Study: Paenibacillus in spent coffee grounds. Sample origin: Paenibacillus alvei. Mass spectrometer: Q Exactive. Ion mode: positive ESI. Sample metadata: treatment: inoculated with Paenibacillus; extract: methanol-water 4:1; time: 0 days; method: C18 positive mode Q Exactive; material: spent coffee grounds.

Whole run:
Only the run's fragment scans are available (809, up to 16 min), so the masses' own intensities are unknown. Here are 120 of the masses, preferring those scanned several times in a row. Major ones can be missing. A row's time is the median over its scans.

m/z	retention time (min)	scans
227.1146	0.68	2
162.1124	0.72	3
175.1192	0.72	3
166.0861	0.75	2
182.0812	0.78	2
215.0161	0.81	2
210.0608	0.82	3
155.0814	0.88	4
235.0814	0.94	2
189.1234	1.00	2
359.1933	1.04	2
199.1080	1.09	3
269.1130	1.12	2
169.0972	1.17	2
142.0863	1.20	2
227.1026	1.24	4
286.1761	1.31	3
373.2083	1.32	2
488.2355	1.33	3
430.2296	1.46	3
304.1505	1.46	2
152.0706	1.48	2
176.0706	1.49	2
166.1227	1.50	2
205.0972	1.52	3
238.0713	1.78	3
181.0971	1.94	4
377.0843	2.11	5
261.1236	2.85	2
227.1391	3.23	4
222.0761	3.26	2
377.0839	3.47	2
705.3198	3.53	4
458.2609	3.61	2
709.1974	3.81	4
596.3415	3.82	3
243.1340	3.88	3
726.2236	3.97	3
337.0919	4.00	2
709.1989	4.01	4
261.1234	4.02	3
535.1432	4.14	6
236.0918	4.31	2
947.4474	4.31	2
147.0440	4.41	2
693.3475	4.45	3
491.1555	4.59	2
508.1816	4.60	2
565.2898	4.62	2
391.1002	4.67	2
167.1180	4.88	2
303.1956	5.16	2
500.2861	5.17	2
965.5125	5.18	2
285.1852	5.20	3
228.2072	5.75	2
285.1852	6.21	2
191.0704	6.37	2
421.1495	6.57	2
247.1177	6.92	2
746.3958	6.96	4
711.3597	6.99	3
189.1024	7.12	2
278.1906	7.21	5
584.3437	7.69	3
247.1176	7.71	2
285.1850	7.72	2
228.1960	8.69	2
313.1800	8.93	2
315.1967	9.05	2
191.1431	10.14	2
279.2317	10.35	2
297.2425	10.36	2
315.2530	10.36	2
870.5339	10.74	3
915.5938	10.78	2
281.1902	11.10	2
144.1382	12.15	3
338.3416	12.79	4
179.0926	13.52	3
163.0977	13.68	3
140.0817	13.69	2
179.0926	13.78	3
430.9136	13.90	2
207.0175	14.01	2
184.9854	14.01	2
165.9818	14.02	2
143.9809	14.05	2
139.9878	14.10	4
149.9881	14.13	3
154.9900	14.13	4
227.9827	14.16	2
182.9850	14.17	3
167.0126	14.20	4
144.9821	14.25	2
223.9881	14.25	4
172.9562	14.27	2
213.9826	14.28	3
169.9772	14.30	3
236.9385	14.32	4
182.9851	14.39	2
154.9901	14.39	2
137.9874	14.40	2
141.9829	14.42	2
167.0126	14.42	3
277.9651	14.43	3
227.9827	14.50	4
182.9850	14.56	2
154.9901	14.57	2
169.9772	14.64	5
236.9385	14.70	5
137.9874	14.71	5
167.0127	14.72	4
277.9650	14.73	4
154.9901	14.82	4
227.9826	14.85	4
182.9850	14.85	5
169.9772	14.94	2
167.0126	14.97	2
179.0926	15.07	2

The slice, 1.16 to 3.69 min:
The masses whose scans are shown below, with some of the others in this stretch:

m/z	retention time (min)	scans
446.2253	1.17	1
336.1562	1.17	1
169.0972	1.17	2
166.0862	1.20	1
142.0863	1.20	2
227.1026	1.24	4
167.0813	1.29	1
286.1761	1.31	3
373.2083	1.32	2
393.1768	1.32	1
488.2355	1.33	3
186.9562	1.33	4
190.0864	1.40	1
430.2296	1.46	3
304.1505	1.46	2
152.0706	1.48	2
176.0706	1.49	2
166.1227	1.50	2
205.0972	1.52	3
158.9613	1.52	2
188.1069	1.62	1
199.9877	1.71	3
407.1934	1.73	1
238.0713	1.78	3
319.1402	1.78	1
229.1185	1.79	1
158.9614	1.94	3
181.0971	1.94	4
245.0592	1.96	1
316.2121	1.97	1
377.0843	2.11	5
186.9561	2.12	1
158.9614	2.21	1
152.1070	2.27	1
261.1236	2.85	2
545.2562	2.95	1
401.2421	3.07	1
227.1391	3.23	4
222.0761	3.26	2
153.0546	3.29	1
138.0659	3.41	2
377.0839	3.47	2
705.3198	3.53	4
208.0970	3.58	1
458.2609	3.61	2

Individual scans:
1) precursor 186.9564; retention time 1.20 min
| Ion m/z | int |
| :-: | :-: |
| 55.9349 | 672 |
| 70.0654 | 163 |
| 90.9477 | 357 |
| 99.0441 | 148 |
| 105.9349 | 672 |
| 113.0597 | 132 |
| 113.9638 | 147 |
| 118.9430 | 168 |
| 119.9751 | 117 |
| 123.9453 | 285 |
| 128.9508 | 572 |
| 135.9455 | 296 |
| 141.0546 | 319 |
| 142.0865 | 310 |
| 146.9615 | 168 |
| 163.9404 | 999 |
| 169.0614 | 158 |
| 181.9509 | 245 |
Likely inorganic or metal-containing ion.

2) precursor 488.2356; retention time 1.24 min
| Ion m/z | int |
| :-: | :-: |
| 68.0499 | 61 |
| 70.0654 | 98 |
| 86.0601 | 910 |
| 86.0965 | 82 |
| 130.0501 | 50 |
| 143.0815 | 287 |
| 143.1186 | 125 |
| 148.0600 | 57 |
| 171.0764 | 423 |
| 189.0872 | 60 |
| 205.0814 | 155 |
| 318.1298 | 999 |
Tentatively CC(C)CC(NC(=O)CN)C(=O)N1CC(O)CC1C(=O)NCC(=O)NC(CCC(=O)O)C(=O)O or a related isomer (C20H33N5O9, [M+H]+). Likely class: Carboxylic acids and derivatives.
Possible structures for C20H33N5O9 [M+H]+ (probability): 0.38 CC(C)CC(NC(=O)CN)C(=O)N1CC(O)CC1C(=O)NCC(=O)NC(CCC(=O)O)C(=O)O; 0.04 CCC(C)C(NC(=O)CN)C(=O)N1CC(O)CC1C(=O)NCC(=O)NC(CCC(=O)O)C(=O)O (in silico); 0.58 something else
Assigned peaks: 68.0499 C4H6N+; 70.0654 C4H8N+; 86.0601 C4H8NO+; 86.0965 C5H12N+; 130.0501 C5H8NO3+; 143.0815 C6H11N2O2+; 143.1186 C7H15N2O+; 148.0600 C5H10NO4+; 171.0764 C7H11N2O3+; 189.0872 C7H13N2O4+; 205.0814 C7H13N2O5+; 318.1298 C12H20N3O7+ loss of C8H14N2O2

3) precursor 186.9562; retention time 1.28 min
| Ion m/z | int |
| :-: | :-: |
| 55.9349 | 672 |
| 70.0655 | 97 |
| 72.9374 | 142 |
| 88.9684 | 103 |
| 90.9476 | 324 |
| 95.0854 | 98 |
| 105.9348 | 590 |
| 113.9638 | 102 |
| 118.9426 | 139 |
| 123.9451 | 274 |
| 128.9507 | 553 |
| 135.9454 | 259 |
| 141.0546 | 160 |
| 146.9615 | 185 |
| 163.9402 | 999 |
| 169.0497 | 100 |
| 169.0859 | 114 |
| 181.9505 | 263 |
Likely inorganic or metal-containing ion.

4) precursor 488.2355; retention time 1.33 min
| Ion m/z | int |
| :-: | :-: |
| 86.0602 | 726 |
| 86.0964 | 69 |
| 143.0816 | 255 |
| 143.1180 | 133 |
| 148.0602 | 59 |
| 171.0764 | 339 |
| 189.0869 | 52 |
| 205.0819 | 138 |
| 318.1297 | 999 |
Tentatively CC(C)CC(NC(=O)CN)C(=O)N1CC(O)CC1C(=O)NCC(=O)NC(CCC(=O)O)C(=O)O or a related isomer (C20H33N5O9, [M+H]+). Likely class: Carboxylic acids and derivatives.
Possible structures for C20H33N5O9 [M+H]+ (probability): 0.38 CC(C)CC(NC(=O)CN)C(=O)N1CC(O)CC1C(=O)NCC(=O)NC(CCC(=O)O)C(=O)O; 0.04 CCC(C)C(NC(=O)CN)C(=O)N1CC(O)CC1C(=O)NCC(=O)NC(CCC(=O)O)C(=O)O (in silico); 0.58 something else
Assigned peaks: 86.0602 C4H8NO+; 86.0964 C5H12N+; 143.0816 C6H11N2O2+; 143.1180 C7H15N2O+; 148.0602 C5H10NO4+; 171.0764 C7H11N2O3+; 189.0869 C7H13N2O4+; 205.0819 C7H13N2O5+; 318.1297 C12H20N3O7+ loss of C8H14N2O2

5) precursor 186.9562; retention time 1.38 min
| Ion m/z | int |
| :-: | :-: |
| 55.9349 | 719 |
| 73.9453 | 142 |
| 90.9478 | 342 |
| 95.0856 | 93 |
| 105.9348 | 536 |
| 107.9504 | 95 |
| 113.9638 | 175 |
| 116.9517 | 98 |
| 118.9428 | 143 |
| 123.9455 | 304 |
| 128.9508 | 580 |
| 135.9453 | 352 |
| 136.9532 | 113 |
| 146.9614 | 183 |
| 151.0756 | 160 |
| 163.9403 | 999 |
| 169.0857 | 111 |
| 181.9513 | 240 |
Likely inorganic or metal-containing ion.

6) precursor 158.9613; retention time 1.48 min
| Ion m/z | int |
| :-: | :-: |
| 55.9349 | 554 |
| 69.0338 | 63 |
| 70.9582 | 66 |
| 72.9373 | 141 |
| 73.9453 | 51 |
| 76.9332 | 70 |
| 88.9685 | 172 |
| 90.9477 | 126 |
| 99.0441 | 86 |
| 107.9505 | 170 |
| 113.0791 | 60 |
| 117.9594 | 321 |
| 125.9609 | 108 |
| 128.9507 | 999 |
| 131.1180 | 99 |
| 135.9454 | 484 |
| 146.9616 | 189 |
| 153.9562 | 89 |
Likely salt cluster ion.

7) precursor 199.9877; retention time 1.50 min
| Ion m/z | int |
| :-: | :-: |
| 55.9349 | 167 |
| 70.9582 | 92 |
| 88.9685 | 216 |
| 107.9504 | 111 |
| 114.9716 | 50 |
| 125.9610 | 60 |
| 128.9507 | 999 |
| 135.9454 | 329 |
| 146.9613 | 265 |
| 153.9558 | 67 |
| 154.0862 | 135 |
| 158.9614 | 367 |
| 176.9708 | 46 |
Likely inorganic or metal-containing ion.

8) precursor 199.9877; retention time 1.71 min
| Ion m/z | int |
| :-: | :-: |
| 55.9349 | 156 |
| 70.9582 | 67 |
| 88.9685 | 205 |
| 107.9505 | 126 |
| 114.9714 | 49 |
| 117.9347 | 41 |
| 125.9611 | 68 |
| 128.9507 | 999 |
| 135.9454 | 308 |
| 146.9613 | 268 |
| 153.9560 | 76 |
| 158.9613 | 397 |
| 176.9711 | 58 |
Likely inorganic or metal-containing ion.

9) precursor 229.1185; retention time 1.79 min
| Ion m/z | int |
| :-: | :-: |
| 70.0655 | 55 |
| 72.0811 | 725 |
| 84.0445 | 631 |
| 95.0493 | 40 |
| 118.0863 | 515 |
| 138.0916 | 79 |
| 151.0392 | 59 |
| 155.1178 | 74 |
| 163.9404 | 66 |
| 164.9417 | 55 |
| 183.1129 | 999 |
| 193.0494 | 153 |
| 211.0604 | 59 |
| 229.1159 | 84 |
Ion formula C10H17N2O4+; adduct and structure open.
Possible structures for C10H16N2O4 [M+H]+ (probability): 0.29 Pyroglutamylvaline, CC(C)C(NC(=O)C1CCC(=O)N1)C(=O)O; 0.07 3-(3,6-dioxo-5-propan-2-ylpiperazin-2-yl)propanoic acid, CC(C)C1NC(=O)C(CCC(=O)O)NC1=O; 0.64 something else
Assigned peaks: 70.0655 C4H8N+ loss of C6H9NO4; 72.0811 C4H10N+ loss of C6H7NO4; 84.0445 C4H6NO+ loss of C6H11NO3; 95.0493 C6H7O+ loss of C4H10N2O3; 118.0863 C5H12NO2+ loss of C5H5NO2; 138.0916 C8H12NO+ loss of C2H5NO3; 151.0392 C8H7O3+; 155.1178 C8H15N2O+ loss of C2H2O3; 183.1129 C9H15N2O2+ loss of CH2O2; 229.1159 C10H17N2O4+ (precursor)

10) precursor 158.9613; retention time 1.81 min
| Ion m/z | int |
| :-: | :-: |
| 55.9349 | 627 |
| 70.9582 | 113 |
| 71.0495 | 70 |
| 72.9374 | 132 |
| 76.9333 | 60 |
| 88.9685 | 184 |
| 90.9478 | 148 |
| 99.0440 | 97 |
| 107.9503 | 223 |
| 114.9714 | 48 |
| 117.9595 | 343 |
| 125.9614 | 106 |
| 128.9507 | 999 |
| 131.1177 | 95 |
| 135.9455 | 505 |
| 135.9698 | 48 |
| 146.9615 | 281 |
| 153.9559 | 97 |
Likely salt cluster ion.

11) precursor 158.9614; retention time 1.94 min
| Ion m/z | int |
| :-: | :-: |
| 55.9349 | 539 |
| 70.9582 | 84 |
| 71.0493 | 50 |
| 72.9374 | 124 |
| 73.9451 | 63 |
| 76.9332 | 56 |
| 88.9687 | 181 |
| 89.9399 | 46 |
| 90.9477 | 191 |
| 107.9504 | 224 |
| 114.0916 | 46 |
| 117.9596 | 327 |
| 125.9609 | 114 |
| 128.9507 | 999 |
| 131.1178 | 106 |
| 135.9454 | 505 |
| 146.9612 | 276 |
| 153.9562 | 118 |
Likely salt cluster ion.

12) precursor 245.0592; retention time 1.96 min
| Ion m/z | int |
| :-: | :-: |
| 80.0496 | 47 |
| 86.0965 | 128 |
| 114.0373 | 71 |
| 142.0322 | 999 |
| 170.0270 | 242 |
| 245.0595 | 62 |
C9H13N2O4S+; most likely C9H12N2O4S as [M+H]+. No structure assigned. Likely class: Carboxylic acids and derivatives.
Possible structures for C9H12N2O4S [M+H]+ (probability): 0.13 O=C(O)CNC(=O)C1CSC2CCC(=O)N21 (in silico); 0.06 Cc1sc(=O)n(CC(=O)NCC(=O)O)c1C; 0.81 something else
Assigned peaks: 80.0496 C5H6N+ loss of C4H7NO4S; 114.0373 C5H8NS+ loss of C4H5NO4; 142.0322 C6H8NOS+ loss of C3H5NO3; 170.0270 C7H8NO2S+ loss of C2H5NO2; 245.0595 C9H13N2O4S+ (precursor)

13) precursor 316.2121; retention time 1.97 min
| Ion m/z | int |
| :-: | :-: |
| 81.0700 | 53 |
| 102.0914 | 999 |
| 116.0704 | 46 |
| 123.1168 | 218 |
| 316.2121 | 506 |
C16H30NO5+; most likely C16H29NO5 as [M+H]+. No structure assigned. Likely class: Fatty Acyls.
Possible structures for C16H29NO5 [M+H]+ (probability): 0.11 COC(=O)CCC(=O)OCCN1C(C)(C)CC(O)CC1(C)C; 0.03 CC1(C)CC(OC(=O)CCCC(=O)O)CC(C)(C)N1CCO (in silico); 0.03 COC(=O)CCC(=O)OC1CC(C)(C)N(CCO)C(C)(C)C1 (in silico); 0.83 something else
Assigned peaks: 81.0700 C6H9+; 102.0914 C5H12NO+; 116.0704 C5H10NO2+; 123.1168 C9H15+ loss of C7H15NO5; 316.2121 C16H30NO5+ (precursor)

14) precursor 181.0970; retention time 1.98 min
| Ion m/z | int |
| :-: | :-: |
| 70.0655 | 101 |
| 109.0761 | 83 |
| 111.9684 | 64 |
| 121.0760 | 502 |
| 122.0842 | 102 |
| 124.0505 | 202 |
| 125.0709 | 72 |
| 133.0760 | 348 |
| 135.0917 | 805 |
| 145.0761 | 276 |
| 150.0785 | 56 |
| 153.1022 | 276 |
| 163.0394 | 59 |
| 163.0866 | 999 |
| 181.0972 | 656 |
Ion formula C9H13N2O2+; adduct and structure open.
Assigned peaks: 70.0655 C4H8N+ loss of C5H5NO2; 109.0761 C6H9N2+ loss of C3H4O2; 121.0760 C7H9N2+ loss of C2H4O2; 122.0842 C7H10N2+•; 125.0709 C6H9N2O+ loss of C3H4O; 133.0760 C8H9N2+ loss of CH4O2; 135.0917 C8H11N2+ loss of CH2O2; 145.0761 C9H9N2+ loss of 2 H2O; 153.1022 C8H13N2O+ loss of CO; 163.0866 C9H11N2O+ loss of H2O; 181.0972 C9H13N2O2+ (precursor)

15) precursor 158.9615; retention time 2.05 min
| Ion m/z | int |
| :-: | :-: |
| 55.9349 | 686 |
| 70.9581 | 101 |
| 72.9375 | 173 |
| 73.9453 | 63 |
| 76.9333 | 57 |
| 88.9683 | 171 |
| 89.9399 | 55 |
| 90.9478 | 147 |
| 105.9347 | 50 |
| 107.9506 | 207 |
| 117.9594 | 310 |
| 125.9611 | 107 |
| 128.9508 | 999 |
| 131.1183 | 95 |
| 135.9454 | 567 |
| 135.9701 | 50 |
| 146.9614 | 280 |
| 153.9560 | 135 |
Likely salt cluster ion.

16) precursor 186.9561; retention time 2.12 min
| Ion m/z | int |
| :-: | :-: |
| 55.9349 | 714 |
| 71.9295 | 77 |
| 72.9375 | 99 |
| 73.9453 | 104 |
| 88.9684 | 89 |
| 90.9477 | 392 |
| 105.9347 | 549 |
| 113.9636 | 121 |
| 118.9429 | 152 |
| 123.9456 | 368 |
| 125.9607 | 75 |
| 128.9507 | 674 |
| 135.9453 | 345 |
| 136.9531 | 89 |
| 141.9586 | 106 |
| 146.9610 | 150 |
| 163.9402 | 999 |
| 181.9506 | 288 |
Likely inorganic or metal-containing ion.

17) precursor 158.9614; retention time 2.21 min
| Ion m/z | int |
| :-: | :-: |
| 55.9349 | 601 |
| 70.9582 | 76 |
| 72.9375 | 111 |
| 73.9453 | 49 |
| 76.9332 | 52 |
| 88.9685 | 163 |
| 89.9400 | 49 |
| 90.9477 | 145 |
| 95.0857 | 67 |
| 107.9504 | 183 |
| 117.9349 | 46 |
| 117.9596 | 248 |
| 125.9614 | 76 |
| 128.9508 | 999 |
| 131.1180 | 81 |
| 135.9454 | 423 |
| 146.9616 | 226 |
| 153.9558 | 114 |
Likely salt cluster ion.

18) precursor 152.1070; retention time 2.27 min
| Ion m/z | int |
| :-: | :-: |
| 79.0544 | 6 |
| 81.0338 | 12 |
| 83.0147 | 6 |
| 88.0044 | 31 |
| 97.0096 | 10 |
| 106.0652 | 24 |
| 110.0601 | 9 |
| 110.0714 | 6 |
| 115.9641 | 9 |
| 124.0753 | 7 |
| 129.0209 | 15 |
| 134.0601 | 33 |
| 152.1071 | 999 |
C9H14NO+; most likely C9H13NO as [M+H]+. No structure assigned.

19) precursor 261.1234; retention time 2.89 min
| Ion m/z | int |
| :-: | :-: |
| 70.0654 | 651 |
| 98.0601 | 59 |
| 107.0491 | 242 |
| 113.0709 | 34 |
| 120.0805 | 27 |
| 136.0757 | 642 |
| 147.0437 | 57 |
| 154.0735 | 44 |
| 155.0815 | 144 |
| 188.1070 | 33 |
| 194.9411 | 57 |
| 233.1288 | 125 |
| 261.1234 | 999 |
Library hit: cyclo(tyrosyl-prolyl); C14H16N2O3; [M+H]+; O=C1C(Cc2ccc(O)cc2)N=C(O)C2CCCN12. Belongs to Carboxylic acids and derivatives.
Assigned peaks: 70.0654 C4H8N+ pyrrolinium (proline/pyrrolidine immonium); 98.0601 C5H8NO+ loss of C9H9NO2; 107.0491 C7H7O+ hydroxybenzyl; 113.0709 C5H9N2O+ loss of C9H8O2; 136.0757 C8H10NO+ tyrosine immonium; 147.0437 C9H7O2+ loss of C5H10N2O; 155.0815 C7H11N2O2+ (*C1N=C(O)C2CCCN2C1=O); 188.1070 C12H14NO+ loss of C2H3NO2; 233.1288 C13H17N2O2+ loss of CO; 261.1234 C14H17N2O3+ (precursor)

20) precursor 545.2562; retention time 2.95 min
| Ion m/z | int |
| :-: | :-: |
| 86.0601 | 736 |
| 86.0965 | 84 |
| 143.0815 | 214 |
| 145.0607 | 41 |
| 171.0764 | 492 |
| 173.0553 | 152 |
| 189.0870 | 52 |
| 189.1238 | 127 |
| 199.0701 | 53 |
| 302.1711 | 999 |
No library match. No confident formula. Low-mass fragments fit 173.0553 C6H9N2O4+, 171.0764 C7H11N2O3+, 143.0815 C6H11N2O2+, 86.0965 C5H12N+, 86.0601 C4H8NO+.

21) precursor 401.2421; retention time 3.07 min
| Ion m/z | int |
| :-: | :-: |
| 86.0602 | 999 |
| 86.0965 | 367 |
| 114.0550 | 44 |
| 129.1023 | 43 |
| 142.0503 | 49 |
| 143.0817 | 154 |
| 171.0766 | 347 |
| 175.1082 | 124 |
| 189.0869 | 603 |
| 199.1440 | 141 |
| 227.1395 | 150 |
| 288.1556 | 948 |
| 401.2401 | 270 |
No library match. No confident formula. Low-mass fragments fit 171.0766 C7H11N2O3+, 143.0817 C6H11N2O2+, 86.0965 C5H12N+, 86.0602 C4H8NO+. Often a marker: 86.0965 (leucine or isoleucine immonium); isomers are possible.

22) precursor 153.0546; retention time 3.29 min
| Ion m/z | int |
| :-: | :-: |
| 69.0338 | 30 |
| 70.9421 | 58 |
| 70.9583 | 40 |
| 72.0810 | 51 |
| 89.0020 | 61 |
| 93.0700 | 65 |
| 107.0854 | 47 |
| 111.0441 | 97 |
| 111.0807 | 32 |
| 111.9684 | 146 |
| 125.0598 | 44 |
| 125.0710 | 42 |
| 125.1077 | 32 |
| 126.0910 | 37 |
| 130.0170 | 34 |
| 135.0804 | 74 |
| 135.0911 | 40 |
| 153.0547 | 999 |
Best ion formula, uncertain: C8H9O3+.

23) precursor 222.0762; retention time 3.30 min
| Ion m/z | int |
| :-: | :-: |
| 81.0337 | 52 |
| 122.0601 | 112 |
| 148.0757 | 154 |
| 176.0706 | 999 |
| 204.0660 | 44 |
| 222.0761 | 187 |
C11H12NO4+; most likely C11H11NO4 as [M+H]+. No structure assigned.
Assigned peaks: 81.0337 C5H5O+ loss of C6H7NO3; 122.0601 C7H8NO+ loss of C4H4O3; 148.0757 C9H10NO+ loss of C2H2O3; 176.0706 C10H10NO2+ loss of CH2O2; 204.0660 C11H10NO3+ loss of H2O; 222.0761 C11H12NO4+ (precursor)

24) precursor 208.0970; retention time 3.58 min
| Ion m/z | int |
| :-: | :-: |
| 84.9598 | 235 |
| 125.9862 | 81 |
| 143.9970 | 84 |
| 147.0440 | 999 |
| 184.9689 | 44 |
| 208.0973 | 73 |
Best ion formula, uncertain: C11H14NO3+.
Assigned peaks: 147.0440 C9H7O2+ loss of C2H7NO; 208.0973 C11H14NO3+ (precursor)

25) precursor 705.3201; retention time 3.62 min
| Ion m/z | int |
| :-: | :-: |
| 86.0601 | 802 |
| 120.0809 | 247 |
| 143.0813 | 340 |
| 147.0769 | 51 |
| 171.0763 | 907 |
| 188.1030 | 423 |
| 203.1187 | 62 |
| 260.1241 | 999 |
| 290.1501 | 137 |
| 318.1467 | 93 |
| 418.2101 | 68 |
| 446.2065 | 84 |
C31H45N8O11+; most likely C31H44N8O11 as [M+H]+. No structure assigned.
Assigned peaks: 86.0601 C4H8NO+; 120.0809 C8H10N+; 143.0813 C6H11N2O2+; 147.0769 C5H11N2O3+; 171.0763 C7H11N2O3+; 188.1030 C7H14N3O3+; 203.1187 C12H15N2O+; 260.1241 C10H18N3O5+; 290.1501 C15H20N3O3+; 318.1467 C17H16N7+

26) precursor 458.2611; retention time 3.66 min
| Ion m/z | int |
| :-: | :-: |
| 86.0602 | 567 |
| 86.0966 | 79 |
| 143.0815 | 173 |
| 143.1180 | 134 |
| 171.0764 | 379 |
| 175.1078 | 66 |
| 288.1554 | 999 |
C20H36N5O7+; most likely C20H35N5O7 as [M+H]+. No structure assigned. Likely class: Carboxylic acids and derivatives.
Assigned peaks: 86.0602 C4H8NO+; 86.0966 C5H12N+; 143.0815 C6H11N2O2+; 143.1180 C7H15N2O+; 171.0764 C7H11N2O3+; 175.1078 C7H15N2O3+; 288.1554 C12H22N3O5+ loss of C8H14N2O2

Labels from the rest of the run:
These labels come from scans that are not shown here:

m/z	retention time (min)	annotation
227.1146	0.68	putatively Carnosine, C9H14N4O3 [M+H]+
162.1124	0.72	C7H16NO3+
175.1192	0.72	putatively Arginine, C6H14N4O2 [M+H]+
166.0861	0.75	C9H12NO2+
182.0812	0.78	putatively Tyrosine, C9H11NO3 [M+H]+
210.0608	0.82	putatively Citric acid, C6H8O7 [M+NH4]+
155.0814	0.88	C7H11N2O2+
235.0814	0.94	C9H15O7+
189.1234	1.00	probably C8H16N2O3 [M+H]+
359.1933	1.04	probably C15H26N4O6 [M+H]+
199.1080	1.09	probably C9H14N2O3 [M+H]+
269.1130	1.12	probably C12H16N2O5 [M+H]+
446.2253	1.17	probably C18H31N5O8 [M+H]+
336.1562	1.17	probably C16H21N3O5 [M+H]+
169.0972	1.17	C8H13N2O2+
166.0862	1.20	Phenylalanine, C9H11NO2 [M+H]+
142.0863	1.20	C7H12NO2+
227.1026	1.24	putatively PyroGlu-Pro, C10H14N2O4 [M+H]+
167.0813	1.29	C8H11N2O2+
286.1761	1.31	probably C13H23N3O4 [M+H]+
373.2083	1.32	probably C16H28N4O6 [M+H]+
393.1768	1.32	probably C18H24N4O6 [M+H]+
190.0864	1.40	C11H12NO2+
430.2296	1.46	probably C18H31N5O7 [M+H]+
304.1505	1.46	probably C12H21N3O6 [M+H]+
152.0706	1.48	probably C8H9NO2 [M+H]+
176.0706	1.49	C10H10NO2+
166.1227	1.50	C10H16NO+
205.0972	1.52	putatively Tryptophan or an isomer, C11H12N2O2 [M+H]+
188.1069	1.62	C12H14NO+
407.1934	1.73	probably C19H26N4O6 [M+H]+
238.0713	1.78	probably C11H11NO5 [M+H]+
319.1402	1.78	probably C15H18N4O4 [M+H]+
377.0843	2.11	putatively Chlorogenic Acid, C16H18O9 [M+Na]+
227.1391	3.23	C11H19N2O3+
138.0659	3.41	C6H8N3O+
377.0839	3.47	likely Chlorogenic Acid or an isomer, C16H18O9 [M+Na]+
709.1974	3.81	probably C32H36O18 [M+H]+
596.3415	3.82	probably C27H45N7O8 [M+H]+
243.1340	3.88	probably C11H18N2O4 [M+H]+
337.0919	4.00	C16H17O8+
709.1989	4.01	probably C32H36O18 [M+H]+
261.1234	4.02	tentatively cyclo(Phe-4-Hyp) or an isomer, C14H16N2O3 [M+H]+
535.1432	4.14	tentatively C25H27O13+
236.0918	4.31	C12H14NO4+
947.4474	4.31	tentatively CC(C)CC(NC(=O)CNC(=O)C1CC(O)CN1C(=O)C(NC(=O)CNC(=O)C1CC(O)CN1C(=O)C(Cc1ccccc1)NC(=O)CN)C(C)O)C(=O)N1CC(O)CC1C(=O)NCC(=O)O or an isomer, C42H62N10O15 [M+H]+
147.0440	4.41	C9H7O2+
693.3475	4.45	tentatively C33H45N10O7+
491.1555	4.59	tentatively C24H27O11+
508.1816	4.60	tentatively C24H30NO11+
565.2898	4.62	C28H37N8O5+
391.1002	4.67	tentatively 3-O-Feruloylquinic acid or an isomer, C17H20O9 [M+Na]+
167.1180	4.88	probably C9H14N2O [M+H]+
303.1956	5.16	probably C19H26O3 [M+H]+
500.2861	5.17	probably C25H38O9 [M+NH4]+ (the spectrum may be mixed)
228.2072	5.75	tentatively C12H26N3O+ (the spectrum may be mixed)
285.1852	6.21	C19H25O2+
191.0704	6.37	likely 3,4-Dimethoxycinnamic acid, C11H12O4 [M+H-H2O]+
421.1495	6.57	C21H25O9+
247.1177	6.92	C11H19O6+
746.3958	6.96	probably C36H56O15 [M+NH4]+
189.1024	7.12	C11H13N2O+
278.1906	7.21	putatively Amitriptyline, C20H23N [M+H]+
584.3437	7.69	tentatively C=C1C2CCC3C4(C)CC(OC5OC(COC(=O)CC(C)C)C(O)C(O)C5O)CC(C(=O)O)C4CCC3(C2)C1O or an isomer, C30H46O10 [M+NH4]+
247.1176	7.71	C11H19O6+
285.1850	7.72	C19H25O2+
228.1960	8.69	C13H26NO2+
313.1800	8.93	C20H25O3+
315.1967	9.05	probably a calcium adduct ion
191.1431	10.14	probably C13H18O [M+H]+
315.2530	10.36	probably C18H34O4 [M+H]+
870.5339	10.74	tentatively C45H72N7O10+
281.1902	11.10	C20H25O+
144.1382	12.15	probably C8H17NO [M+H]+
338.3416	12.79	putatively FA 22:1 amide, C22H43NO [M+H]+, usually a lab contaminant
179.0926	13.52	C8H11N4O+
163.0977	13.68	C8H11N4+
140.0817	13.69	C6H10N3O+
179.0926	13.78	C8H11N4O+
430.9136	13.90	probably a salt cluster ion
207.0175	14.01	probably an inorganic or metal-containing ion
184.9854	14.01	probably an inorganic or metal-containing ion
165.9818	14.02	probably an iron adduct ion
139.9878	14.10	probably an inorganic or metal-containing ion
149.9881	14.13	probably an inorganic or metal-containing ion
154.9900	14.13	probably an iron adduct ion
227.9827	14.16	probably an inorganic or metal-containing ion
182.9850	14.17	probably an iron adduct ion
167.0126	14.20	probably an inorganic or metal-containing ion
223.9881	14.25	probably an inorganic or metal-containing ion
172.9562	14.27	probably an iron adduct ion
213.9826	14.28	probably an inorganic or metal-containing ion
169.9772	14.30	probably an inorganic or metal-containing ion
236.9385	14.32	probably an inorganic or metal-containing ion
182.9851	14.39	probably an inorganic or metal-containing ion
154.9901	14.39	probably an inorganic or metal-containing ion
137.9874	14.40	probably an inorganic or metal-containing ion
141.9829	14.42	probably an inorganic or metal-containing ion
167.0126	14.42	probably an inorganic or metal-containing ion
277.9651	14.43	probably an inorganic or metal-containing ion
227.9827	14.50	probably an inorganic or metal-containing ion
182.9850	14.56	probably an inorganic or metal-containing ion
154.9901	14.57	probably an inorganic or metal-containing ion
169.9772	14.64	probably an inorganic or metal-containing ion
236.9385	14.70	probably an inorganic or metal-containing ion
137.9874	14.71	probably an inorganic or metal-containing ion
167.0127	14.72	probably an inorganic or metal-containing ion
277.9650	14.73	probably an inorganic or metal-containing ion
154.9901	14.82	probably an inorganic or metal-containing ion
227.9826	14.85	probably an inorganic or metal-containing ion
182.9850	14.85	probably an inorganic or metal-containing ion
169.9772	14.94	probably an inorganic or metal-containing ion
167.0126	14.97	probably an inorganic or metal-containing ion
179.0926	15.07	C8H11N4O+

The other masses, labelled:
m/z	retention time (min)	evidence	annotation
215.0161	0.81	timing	probably [M+Na]+ of the molecule that gives 210.0608 (putatively Citric acid)
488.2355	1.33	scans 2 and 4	tentatively CC(C)CC(NC(=O)CN)C(=O)N1CC(O)CC1C(=O)NCC(=O)NC(CCC(=O)O)C(=O)O or an isomer, C20H33N5O9 [M+H]+
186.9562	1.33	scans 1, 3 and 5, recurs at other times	probably an inorganic or metal-containing ion (perhaps background, or a peak's tail)
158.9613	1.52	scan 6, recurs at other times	probably a salt cluster ion (perhaps background, or a peak's tail)
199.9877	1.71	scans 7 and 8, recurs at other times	probably an inorganic or metal-containing ion (perhaps background, or a peak's tail)
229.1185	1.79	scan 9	C10H17N2O4+
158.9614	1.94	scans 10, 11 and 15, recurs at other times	probably a salt cluster ion (perhaps background, or a peak's tail)
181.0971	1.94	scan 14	C9H13N2O2+
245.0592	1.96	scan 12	probably C9H12N2O4S [M+H]+
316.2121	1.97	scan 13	probably C16H29NO5 [M+H]+
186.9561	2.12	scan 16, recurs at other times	probably an inorganic or metal-containing ion (perhaps background, or a peak's tail)
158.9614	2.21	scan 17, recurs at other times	probably a salt cluster ion (perhaps background, or a peak's tail)
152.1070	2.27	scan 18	probably C9H13NO [M+H]+
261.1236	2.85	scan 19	putatively cyclo(tyrosyl-prolyl), C14H16N2O3 [M+H]+
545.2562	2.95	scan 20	no label
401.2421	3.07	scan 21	no label
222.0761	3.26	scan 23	probably C11H11NO4 [M+H]+
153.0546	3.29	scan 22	tentatively C8H9O3+
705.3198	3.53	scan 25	probably C31H44N8O11 [M+H]+
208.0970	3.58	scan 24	tentatively C11H14NO3+
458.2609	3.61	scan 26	probably C20H35N5O7 [M+H]+
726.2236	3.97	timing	probably [M+NH4]+ of the molecule that gives 709.1989 (C32H36O18)
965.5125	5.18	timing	probably [2M+H]+ of the molecule that gives 500.2861 (C25H38O9)
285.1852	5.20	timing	probably [M+H-H2O]+ of the molecule that gives 303.1956 (C19H26O3)
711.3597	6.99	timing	probably [M+H-H2O]+ of the molecule that gives 746.3958 (C36H56O15)
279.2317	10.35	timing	probably [M+H-2H2O]+ of the molecule that gives 315.2530 (C18H34O4)
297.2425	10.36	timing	probably [M+H-H2O]+ of the molecule that gives 315.2530 (C18H34O4)
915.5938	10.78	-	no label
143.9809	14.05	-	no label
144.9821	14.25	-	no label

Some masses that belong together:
- At 0.82 min, 2 masses probably come from one molecule, putatively Citric acid (C6H8O7): 210.0608 [M+NH4]+ and 215.0161 [M+Na]+.
- At 4.01 min, 2 masses probably come from one molecule, C32H36O18: 709.1989 [M+H]+ and 726.2236 [M+NH4]+.
- At 5.16 min, 2 masses probably come from one molecule, C19H26O3: 303.1956 [M+H]+ and 285.1852 [M+H-H2O]+.
- At 5.17 min, 2 masses probably come from one molecule, C25H38O9: 500.2861 [M+NH4]+ and 965.5125 [2M+H]+.
- At 6.96 min, 2 masses probably come from one molecule, C36H56O15: 746.3958 [M+NH4]+ and 711.3597 [M+H-H2O]+.
- At 10.36 min, 3 masses probably come from one molecule, C18H34O4: 315.2530 [M+H]+, 297.2425 [M+H-H2O]+ and 279.2317 [M+H-2H2O]+.